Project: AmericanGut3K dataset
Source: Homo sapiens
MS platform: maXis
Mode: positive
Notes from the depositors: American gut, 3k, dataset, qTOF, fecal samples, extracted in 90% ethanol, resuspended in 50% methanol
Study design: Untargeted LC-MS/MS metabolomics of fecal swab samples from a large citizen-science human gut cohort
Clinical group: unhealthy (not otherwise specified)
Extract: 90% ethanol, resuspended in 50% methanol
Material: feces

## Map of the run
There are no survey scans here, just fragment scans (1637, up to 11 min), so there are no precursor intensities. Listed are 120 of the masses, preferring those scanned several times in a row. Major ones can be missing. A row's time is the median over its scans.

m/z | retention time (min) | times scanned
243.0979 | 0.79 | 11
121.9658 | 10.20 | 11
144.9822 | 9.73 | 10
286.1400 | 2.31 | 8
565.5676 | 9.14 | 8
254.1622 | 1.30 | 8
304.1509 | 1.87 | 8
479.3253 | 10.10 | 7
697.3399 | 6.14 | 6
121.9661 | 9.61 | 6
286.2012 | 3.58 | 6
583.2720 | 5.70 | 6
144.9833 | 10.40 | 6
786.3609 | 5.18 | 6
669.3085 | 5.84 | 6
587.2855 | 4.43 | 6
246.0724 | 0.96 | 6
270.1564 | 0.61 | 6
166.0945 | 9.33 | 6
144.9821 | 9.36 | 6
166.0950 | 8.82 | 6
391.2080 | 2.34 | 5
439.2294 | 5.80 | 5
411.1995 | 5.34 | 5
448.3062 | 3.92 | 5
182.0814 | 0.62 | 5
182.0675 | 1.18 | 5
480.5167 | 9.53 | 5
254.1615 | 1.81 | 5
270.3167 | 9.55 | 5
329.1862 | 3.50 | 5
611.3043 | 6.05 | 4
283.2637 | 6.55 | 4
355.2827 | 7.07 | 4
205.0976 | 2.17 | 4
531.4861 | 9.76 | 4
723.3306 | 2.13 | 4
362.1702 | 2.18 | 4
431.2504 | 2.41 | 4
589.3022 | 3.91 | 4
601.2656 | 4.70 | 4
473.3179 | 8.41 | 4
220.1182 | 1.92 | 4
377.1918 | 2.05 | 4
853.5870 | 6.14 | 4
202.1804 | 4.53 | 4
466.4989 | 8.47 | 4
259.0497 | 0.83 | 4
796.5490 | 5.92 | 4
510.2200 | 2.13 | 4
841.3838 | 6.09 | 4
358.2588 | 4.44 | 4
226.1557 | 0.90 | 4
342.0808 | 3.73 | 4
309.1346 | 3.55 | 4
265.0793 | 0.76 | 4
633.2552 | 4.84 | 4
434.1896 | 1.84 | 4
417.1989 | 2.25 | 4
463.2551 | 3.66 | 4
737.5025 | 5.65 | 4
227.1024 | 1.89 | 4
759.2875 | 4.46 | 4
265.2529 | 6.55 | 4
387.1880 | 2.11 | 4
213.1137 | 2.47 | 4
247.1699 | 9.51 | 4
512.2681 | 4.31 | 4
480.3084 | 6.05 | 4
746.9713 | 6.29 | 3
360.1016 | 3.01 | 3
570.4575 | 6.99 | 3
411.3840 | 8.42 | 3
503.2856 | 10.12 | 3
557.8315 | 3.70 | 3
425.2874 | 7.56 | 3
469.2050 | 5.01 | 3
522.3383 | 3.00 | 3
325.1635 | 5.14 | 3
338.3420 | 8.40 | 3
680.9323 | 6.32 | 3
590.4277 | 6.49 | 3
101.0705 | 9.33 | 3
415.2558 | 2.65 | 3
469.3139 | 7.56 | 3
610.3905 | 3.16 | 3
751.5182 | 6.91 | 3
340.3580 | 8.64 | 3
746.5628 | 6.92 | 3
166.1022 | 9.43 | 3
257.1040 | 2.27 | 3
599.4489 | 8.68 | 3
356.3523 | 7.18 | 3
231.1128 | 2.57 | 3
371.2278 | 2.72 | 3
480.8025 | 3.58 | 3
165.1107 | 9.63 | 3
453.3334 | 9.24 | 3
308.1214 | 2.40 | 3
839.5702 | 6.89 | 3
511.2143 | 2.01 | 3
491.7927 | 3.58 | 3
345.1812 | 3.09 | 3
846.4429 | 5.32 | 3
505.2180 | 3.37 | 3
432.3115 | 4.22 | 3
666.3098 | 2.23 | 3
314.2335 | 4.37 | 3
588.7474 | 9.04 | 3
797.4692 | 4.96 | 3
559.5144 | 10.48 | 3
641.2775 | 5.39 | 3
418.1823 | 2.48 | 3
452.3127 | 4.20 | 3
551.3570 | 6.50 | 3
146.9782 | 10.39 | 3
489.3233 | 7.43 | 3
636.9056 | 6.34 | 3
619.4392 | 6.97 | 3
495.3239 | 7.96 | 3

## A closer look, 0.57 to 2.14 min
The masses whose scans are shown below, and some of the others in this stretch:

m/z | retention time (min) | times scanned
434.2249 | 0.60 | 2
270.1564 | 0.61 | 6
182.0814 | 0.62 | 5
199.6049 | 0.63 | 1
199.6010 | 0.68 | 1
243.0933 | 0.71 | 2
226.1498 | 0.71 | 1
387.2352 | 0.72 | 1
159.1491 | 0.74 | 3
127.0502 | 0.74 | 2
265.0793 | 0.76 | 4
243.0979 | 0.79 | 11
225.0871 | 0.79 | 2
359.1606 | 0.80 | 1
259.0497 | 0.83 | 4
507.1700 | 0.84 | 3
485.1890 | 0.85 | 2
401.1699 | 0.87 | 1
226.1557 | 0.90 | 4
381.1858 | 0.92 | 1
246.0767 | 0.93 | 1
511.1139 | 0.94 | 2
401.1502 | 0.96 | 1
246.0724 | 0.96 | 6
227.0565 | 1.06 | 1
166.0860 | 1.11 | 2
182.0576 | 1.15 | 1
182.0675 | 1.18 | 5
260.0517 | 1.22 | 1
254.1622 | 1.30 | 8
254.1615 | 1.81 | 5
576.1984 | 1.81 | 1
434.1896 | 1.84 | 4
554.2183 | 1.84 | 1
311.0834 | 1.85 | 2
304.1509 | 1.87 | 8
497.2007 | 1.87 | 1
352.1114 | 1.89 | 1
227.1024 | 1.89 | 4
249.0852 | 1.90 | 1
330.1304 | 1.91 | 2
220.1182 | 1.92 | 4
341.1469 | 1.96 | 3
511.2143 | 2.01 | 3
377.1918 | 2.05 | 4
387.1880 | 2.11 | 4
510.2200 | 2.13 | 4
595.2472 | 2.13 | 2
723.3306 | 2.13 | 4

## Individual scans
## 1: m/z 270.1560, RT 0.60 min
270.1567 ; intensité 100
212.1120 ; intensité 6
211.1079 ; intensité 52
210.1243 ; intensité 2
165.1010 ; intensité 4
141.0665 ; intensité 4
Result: Likely formula C11H19N5O3 ([M+H]+, ion C11H20N5O3+). Class: Carboxylic acids and derivatives.
Fragment ions:
141.0665 C6H9N2O2+
210.1243 C10H16N3O2+
211.1079 C10H15N2O3+
270.1567 C11H20N5O3+ (precursor)
Ranked candidates for C11H19N5O3 [M+H]+:
N=C(N)NCCCC1NC(=O)C2CC(O)CN2C1=O (in silico) (0.15)
NC(N)=NCCCC1NC2CCC(C(=O)O)N2C1=O (in silico) (0.03)
none of these (0.82)

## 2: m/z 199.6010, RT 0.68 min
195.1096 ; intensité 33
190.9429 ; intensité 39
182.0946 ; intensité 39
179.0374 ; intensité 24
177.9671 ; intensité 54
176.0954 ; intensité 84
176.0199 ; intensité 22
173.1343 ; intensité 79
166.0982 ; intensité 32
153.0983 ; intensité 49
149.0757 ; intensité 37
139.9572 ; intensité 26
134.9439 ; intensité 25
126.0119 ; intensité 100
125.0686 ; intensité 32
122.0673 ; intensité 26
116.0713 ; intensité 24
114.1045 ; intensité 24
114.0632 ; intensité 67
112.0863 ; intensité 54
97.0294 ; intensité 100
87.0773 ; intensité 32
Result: Formula: undetermined. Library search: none.

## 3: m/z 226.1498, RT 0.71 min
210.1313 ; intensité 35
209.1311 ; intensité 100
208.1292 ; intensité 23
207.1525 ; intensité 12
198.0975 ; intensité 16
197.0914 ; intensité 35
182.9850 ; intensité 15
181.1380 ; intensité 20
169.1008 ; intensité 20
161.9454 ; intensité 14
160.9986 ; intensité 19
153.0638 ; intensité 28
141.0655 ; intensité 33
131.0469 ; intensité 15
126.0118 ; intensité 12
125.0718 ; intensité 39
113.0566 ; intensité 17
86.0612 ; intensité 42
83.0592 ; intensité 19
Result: Formula: undetermined. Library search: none.

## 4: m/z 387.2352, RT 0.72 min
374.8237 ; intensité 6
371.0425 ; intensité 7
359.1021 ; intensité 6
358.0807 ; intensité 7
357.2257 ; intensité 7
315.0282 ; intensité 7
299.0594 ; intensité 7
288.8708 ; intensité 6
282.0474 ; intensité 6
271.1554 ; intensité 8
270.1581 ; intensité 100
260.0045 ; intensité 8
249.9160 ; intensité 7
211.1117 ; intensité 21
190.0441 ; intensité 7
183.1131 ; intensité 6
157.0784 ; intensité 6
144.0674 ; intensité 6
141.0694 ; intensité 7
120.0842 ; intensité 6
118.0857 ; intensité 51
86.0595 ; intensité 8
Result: Fragments with one fitting formula: 141.0694 C11H9+, 118.0857 C5H12NO2+, 86.0595 C4H8NO+. Formula: undetermined. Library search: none.

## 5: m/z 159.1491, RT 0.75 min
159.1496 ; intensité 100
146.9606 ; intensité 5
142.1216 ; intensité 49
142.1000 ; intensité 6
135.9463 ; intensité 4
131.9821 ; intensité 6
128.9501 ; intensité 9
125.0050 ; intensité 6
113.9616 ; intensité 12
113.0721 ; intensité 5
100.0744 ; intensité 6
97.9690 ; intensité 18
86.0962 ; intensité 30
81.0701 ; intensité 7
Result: Likely formula C8H18N2O ([M+H]+, ion C8H19N2O+).
Fragment ions:
81.0701 C6H9+
86.0962 C5H12N+
142.1216 C8H16NO+
159.1496 C8H19N2O+ (precursor)
Ranked candidates for C8H18N2O [M+H]+:
C3:0 Cadaverine, CCC(=O)NCCCCCN (0.05)
putrescine-C4:0, CCCC(=O)NCCCCN (0.04)
CC(=O)CNCCCCCN (in silico) (0.04)
none of these (0.87)

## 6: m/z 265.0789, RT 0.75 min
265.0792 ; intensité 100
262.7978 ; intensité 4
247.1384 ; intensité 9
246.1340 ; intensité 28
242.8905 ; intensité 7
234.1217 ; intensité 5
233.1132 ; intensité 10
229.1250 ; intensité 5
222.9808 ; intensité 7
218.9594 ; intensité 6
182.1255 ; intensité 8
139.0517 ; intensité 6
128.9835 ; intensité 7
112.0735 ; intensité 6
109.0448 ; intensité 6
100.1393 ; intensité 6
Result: Ion formula probably C10H14N2NaO5+. This scan alone may not settle the call.

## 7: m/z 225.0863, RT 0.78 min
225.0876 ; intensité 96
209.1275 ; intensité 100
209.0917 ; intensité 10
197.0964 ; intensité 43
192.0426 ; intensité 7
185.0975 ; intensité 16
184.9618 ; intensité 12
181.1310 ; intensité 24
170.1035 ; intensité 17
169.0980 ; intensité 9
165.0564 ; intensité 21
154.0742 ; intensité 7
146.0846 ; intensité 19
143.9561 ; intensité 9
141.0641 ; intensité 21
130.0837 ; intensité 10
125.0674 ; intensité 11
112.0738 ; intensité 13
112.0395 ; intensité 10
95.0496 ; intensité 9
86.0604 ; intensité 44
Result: Ion formula probably C10H13N2O4+. Some main peaks are unassigned, so the spectrum may be mixed.

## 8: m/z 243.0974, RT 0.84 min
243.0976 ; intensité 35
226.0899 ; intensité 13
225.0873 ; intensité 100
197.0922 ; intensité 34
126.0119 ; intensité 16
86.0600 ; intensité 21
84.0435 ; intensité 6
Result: Likely formula C10H14N2O5 ([M+H]+, ion C10H15N2O5+). Class: Carboxylic acids and derivatives.
Fragment ions:
84.0435 C4H6NO+
86.0600 C4H8NO+
197.0922 C9H13N2O3+
225.0873 C10H13N2O4+
243.0976 C10H15N2O5+ (precursor)
Ranked candidates for C10H14N2O5 [M+H]+:
O=C(O)CCC1NC(=O)C2CC(O)CN2C1=O (in silico) (0.21)
none of these (0.79)

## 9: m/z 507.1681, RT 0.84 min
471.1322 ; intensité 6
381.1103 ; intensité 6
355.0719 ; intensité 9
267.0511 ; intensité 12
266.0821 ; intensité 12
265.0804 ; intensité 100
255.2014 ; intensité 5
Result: Appears at about the same time as scan 8, and the two masses fit one molecule, C10H14N2O5, as [M+H]+ there and [2M+Na]+ here. That would make the ion C20H28N4NaO10+.

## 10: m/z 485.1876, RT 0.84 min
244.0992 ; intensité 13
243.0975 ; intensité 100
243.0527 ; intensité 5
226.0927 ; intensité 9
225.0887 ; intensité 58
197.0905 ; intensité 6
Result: Elutes with scan 8, and the two masses fit one molecule, C10H14N2O5, as [M+H]+ there and [2M+H]+ here. The ion is then C20H29N4O10+.
Fragment ions:
225.0887 C13H11N3O+•
243.0975 C10H15N2O5+

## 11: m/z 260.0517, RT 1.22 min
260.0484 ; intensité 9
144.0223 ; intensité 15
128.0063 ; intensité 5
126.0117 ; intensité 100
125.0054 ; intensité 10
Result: Candidate ion formulas, none certain: C9H14N3O2S2+, score 0.15. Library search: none.

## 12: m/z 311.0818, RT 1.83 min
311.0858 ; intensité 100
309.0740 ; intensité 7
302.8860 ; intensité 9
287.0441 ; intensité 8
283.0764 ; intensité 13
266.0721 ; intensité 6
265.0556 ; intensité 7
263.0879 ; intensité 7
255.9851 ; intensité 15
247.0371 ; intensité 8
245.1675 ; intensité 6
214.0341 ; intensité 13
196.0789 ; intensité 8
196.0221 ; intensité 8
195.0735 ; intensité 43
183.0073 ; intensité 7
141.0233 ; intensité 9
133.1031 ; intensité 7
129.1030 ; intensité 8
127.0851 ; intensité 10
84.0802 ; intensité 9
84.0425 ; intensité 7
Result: Fragments with one fitting formula: 129.1030 C6H13N2O+, 84.0802 C5H10N+. Formula: undetermined. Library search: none.

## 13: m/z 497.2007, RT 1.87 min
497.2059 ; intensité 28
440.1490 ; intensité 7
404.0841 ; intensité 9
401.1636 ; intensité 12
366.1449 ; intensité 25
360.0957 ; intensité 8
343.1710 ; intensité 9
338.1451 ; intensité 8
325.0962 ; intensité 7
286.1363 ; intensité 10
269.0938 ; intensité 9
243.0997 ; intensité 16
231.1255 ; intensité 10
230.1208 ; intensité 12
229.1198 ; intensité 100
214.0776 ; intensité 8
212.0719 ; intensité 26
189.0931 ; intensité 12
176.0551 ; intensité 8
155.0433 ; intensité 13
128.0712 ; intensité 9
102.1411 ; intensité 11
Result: Fragments with one fitting formula: 128.0712 C6H10NO2+. Candidate ion formulas, none certain: C23H28F3N4O5+, score 0.15. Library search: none.

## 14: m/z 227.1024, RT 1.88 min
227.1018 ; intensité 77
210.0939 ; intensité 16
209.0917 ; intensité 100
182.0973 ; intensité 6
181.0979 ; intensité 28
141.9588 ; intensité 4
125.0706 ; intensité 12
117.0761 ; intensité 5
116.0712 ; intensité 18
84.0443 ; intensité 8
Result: Tentatively Cyclo(Pro-Glu), O=C(O)CCC1NC(=O)C2CCCN2C1=O or a related isomer (C10H14N2O4, [M+H]+). Class: Carboxylic acids and derivatives. This scan alone may not settle the call.
Fragment ions:
84.0443 C4H6NO+
116.0712 C5H10NO2+
125.0706 C6H9N2O+
181.0979 C9H13N2O2+
209.0917 C10H13N2O3+
227.1018 C10H15N2O4+ (precursor)

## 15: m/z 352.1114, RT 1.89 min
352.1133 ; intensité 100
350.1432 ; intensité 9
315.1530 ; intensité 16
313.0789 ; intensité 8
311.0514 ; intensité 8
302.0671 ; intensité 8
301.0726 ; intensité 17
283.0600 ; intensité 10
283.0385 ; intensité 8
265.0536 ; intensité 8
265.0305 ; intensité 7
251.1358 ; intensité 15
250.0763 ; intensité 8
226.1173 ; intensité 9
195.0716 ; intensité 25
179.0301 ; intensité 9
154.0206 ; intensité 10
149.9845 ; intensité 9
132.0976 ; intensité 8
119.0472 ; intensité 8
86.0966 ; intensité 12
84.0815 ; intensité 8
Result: Ion formula C13H19N3NaO7+; adduct and structure open. This ion alone may not settle the call.

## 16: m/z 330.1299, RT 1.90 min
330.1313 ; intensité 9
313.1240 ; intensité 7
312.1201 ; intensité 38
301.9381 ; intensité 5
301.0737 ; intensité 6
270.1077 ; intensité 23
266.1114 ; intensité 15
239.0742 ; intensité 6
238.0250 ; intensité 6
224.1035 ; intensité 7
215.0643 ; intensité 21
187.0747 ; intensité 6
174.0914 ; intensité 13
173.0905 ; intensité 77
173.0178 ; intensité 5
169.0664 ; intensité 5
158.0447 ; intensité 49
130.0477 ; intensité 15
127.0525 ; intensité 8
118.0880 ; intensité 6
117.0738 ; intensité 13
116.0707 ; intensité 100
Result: Likely formula C13H19N3O7 ([M+H]+, ion C13H20N3O7+).
Fragment ions:
116.0707 C5H10NO2+
158.0447 C6H8NO4+
187.0747 C12H11O2+
224.1035 C10H14N3O3+
270.1077 C11H16N3O5+
312.1201 C13H18N3O6+
330.1313 C13H20N3O7+ (precursor)
Ranked candidates for C13H19N3O7 [M+H]+:
CC(=O)NC(CC(=O)O)C(=O)NCC(=O)N1CCCC1C(=O)O (in silico) (0.21)
none of these (0.79)

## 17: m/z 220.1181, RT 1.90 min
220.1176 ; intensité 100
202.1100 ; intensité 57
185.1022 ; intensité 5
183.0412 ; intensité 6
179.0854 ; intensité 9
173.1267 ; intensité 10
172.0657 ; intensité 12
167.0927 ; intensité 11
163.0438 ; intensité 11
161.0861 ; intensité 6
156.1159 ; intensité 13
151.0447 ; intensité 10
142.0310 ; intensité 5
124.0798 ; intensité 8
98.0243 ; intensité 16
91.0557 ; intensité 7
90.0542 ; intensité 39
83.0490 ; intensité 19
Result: Ion formula C9H18NO5+; adduct and structure open.

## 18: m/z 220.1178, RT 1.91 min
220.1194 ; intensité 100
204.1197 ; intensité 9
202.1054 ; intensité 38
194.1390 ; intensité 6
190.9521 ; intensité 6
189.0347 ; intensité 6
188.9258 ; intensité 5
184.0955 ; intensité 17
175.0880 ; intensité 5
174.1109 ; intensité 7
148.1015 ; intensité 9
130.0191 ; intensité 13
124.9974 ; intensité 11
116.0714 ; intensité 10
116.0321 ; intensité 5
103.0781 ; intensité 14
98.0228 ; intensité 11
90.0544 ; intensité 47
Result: Ion formula C9H18NO5+; adduct and structure open. This scan alone may not settle the call.

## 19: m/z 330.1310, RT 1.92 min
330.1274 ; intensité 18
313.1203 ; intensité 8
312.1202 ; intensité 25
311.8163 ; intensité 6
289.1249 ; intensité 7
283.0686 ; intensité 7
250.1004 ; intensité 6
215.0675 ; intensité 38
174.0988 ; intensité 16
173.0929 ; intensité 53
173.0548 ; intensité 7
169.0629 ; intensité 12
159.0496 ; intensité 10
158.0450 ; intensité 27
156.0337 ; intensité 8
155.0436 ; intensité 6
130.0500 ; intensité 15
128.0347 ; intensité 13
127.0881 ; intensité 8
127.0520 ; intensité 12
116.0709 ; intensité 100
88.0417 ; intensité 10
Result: Likely formula C13H19N3O7 ([M+H]+, ion C13H20N3O7+). This scan alone may not settle the call.
Fragment ions:
116.0709 C5H10NO2+
128.0347 C5H6NO3+
130.0500 C5H8NO3+
158.0450 C6H8NO4+
169.0629 C10H7N3+•
173.0548 C6H9N2O4+
173.0929 C7H13N2O3+
215.0675 C8H11N2O5+
312.1202 C13H18N3O6+
330.1274 C13H20N3O7+ (precursor)
Ranked candidates for C13H19N3O7 [M+H]+:
CC(=O)NC(CC(=O)O)C(=O)NCC(=O)N1CCCC1C(=O)O (in silico) (0.19)
none of these (0.81)

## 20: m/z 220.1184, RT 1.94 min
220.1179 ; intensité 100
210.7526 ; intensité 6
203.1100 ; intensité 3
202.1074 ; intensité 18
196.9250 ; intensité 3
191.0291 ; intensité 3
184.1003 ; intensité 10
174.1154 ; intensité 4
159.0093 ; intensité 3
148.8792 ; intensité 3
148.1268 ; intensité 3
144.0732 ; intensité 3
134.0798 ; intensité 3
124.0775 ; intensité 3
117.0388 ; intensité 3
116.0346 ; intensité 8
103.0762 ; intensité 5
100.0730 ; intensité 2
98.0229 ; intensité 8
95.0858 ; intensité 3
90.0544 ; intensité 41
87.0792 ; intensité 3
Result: [M+H]+ of C9H17NO5, probably pantothenic acid, CC(C)(CO)C(O)C(=O)NCCC(=O)O. Class: Organooxygen compounds. This scan alone may not settle the call.
Fragment ions:
90.0544 C3H8NO2+
95.0858 C7H11+
98.0229 C4H4NO2+
103.0762 C5H11O2+ (piece *C(O)C(C)(C)CO)
116.0346 C4H6NO3+ (piece *C(=O)NCCC(=O)O)
202.1074 C9H16NO4+
220.1179 C9H18NO5+ (precursor)
Ranked candidates for C9H17NO5 [M+H]+:
pantothenic acid, CC(C)(CO)C(O)C(=O)NCCC(=O)O (0.87)
none of these (0.13)

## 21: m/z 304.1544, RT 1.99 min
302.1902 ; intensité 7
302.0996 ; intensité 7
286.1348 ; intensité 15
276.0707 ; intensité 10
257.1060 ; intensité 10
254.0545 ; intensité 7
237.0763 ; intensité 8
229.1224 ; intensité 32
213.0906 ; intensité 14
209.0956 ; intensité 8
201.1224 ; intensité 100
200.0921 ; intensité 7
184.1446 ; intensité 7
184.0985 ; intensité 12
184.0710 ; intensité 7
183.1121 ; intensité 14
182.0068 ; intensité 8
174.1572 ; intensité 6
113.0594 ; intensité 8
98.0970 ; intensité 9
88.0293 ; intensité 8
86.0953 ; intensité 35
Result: Likely formula C17H21NO4 ([M+H]+, ion C17H22NO4+). Some main peaks are unassigned, so the spectrum may be mixed.

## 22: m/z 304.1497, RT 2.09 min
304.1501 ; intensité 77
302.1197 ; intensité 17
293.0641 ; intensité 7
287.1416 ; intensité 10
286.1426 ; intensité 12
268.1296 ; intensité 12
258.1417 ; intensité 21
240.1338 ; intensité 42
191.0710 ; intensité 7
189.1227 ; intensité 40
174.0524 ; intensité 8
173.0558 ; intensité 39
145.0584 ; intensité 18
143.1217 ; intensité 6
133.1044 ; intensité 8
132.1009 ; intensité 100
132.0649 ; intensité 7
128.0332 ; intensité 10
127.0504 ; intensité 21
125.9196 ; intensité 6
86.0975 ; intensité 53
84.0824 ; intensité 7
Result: Likely formula C12H21N3O6 ([M+H]+, ion C12H22N3O6+).
Fragment ions:
127.0504 C5H7N2O2+
128.0332 C5H6NO3+
132.0649 C5H10NO3+
132.1009 C6H14NO2+
173.0558 C6H9N2O4+
189.1227 C8H17N2O3+
191.0710 C11H11O3+
240.1338 C11H18N3O3+
268.1296 C12H18N3O4+
304.1501 C12H22N3O6+ (precursor)
Ranked candidates for C12H21N3O6 [M+H]+:
Asp-Gly-Leu, CC(C)CC(NC(=O)CNC(=O)C(N)CC(=O)O)C(=O)O (0.16)
Asp-Gly-Ile, CCC(C)C(NC(=O)CNC(=O)C(N)CC(=O)O)C(=O)O (0.09)
none of these (0.75)

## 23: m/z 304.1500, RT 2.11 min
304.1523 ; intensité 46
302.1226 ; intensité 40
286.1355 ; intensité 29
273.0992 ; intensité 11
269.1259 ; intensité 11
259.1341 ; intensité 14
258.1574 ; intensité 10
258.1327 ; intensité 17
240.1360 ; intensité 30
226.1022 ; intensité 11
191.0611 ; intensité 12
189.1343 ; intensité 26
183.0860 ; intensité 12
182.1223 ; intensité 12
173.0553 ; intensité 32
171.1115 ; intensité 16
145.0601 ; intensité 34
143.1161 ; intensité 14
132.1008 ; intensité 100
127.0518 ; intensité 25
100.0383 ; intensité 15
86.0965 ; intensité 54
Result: Ion formula C12H22N3O6+; adduct and structure open. This scan alone may not settle the call.

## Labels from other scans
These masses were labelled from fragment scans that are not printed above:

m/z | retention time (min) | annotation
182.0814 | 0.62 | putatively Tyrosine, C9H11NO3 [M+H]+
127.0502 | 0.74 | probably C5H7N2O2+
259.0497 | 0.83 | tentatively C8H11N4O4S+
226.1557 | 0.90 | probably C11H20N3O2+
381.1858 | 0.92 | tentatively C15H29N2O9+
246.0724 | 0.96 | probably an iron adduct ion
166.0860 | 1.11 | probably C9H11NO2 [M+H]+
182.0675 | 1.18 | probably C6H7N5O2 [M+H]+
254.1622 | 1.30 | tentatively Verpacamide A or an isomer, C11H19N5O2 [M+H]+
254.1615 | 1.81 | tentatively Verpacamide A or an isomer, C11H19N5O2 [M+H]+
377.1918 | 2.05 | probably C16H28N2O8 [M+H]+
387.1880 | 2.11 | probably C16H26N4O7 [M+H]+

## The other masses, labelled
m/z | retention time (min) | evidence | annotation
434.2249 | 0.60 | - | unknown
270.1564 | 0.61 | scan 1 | probably C11H19N5O3 [M+H]+
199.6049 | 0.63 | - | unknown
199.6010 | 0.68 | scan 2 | unknown
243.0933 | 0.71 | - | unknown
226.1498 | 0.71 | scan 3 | unknown
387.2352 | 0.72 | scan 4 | unknown
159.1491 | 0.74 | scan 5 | probably C8H18N2O [M+H]+
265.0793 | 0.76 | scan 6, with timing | probably [M+Na]+ of the molecule that gives 243.0979 (C10H14N2O5)
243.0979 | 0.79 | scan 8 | probably C10H14N2O5 [M+H]+
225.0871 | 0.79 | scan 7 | tentatively C10H13N2O4+ (the spectrum may be mixed)
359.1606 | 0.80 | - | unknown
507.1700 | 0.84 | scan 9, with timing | probably [2M+Na]+ of the molecule that gives 243.0979 (C10H14N2O5)
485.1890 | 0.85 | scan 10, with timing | probably [2M+H]+ of the molecule that gives 243.0979 (C10H14N2O5)
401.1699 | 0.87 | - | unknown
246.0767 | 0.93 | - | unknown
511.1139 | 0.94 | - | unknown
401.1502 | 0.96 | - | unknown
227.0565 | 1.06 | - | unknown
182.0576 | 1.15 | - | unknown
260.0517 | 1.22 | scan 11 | unknown
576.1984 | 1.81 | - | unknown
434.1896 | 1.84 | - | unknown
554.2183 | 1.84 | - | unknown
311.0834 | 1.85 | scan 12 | unknown
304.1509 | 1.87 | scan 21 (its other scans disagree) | probably C17H21NO4 [M+H]+ (the spectrum may be mixed)
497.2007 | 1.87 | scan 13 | unknown
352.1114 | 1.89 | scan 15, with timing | probably [M+Na]+ of the molecule that gives 330.1304 (C13H19N3O7)
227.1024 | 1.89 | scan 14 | tentatively Cyclo(Pro-Glu) or an isomer, C10H14N2O4 [M+H]+
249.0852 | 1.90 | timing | probably [M+Na]+ of the molecule that gives 227.1024 (tentatively Cyclo(Pro-Glu) or an isomer)
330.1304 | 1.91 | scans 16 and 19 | probably C13H19N3O7 [M+H]+
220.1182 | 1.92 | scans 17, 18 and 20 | likely pantothenic acid, C9H17NO5 [M+H]+
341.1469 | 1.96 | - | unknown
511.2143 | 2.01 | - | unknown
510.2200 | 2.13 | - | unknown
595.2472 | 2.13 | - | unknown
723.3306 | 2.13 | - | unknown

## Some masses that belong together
- At 0.79 min, 4 masses probably come from one molecule, C10H14N2O5: 243.0979 [M+H]+, 265.0793 [M+Na]+, 485.1890 [2M+H]+ and 507.1700 [2M+Na]+.
- At 1.89 min, 2 masses probably come from one molecule, tentatively Cyclo(Pro-Glu) or an isomer (C10H14N2O4): 227.1024 [M+H]+ and 249.0852 [M+Na]+.
- At 1.91 min, 2 masses probably come from one molecule, C13H19N3O7: 330.1304 [M+H]+ and 352.1114 [M+Na]+.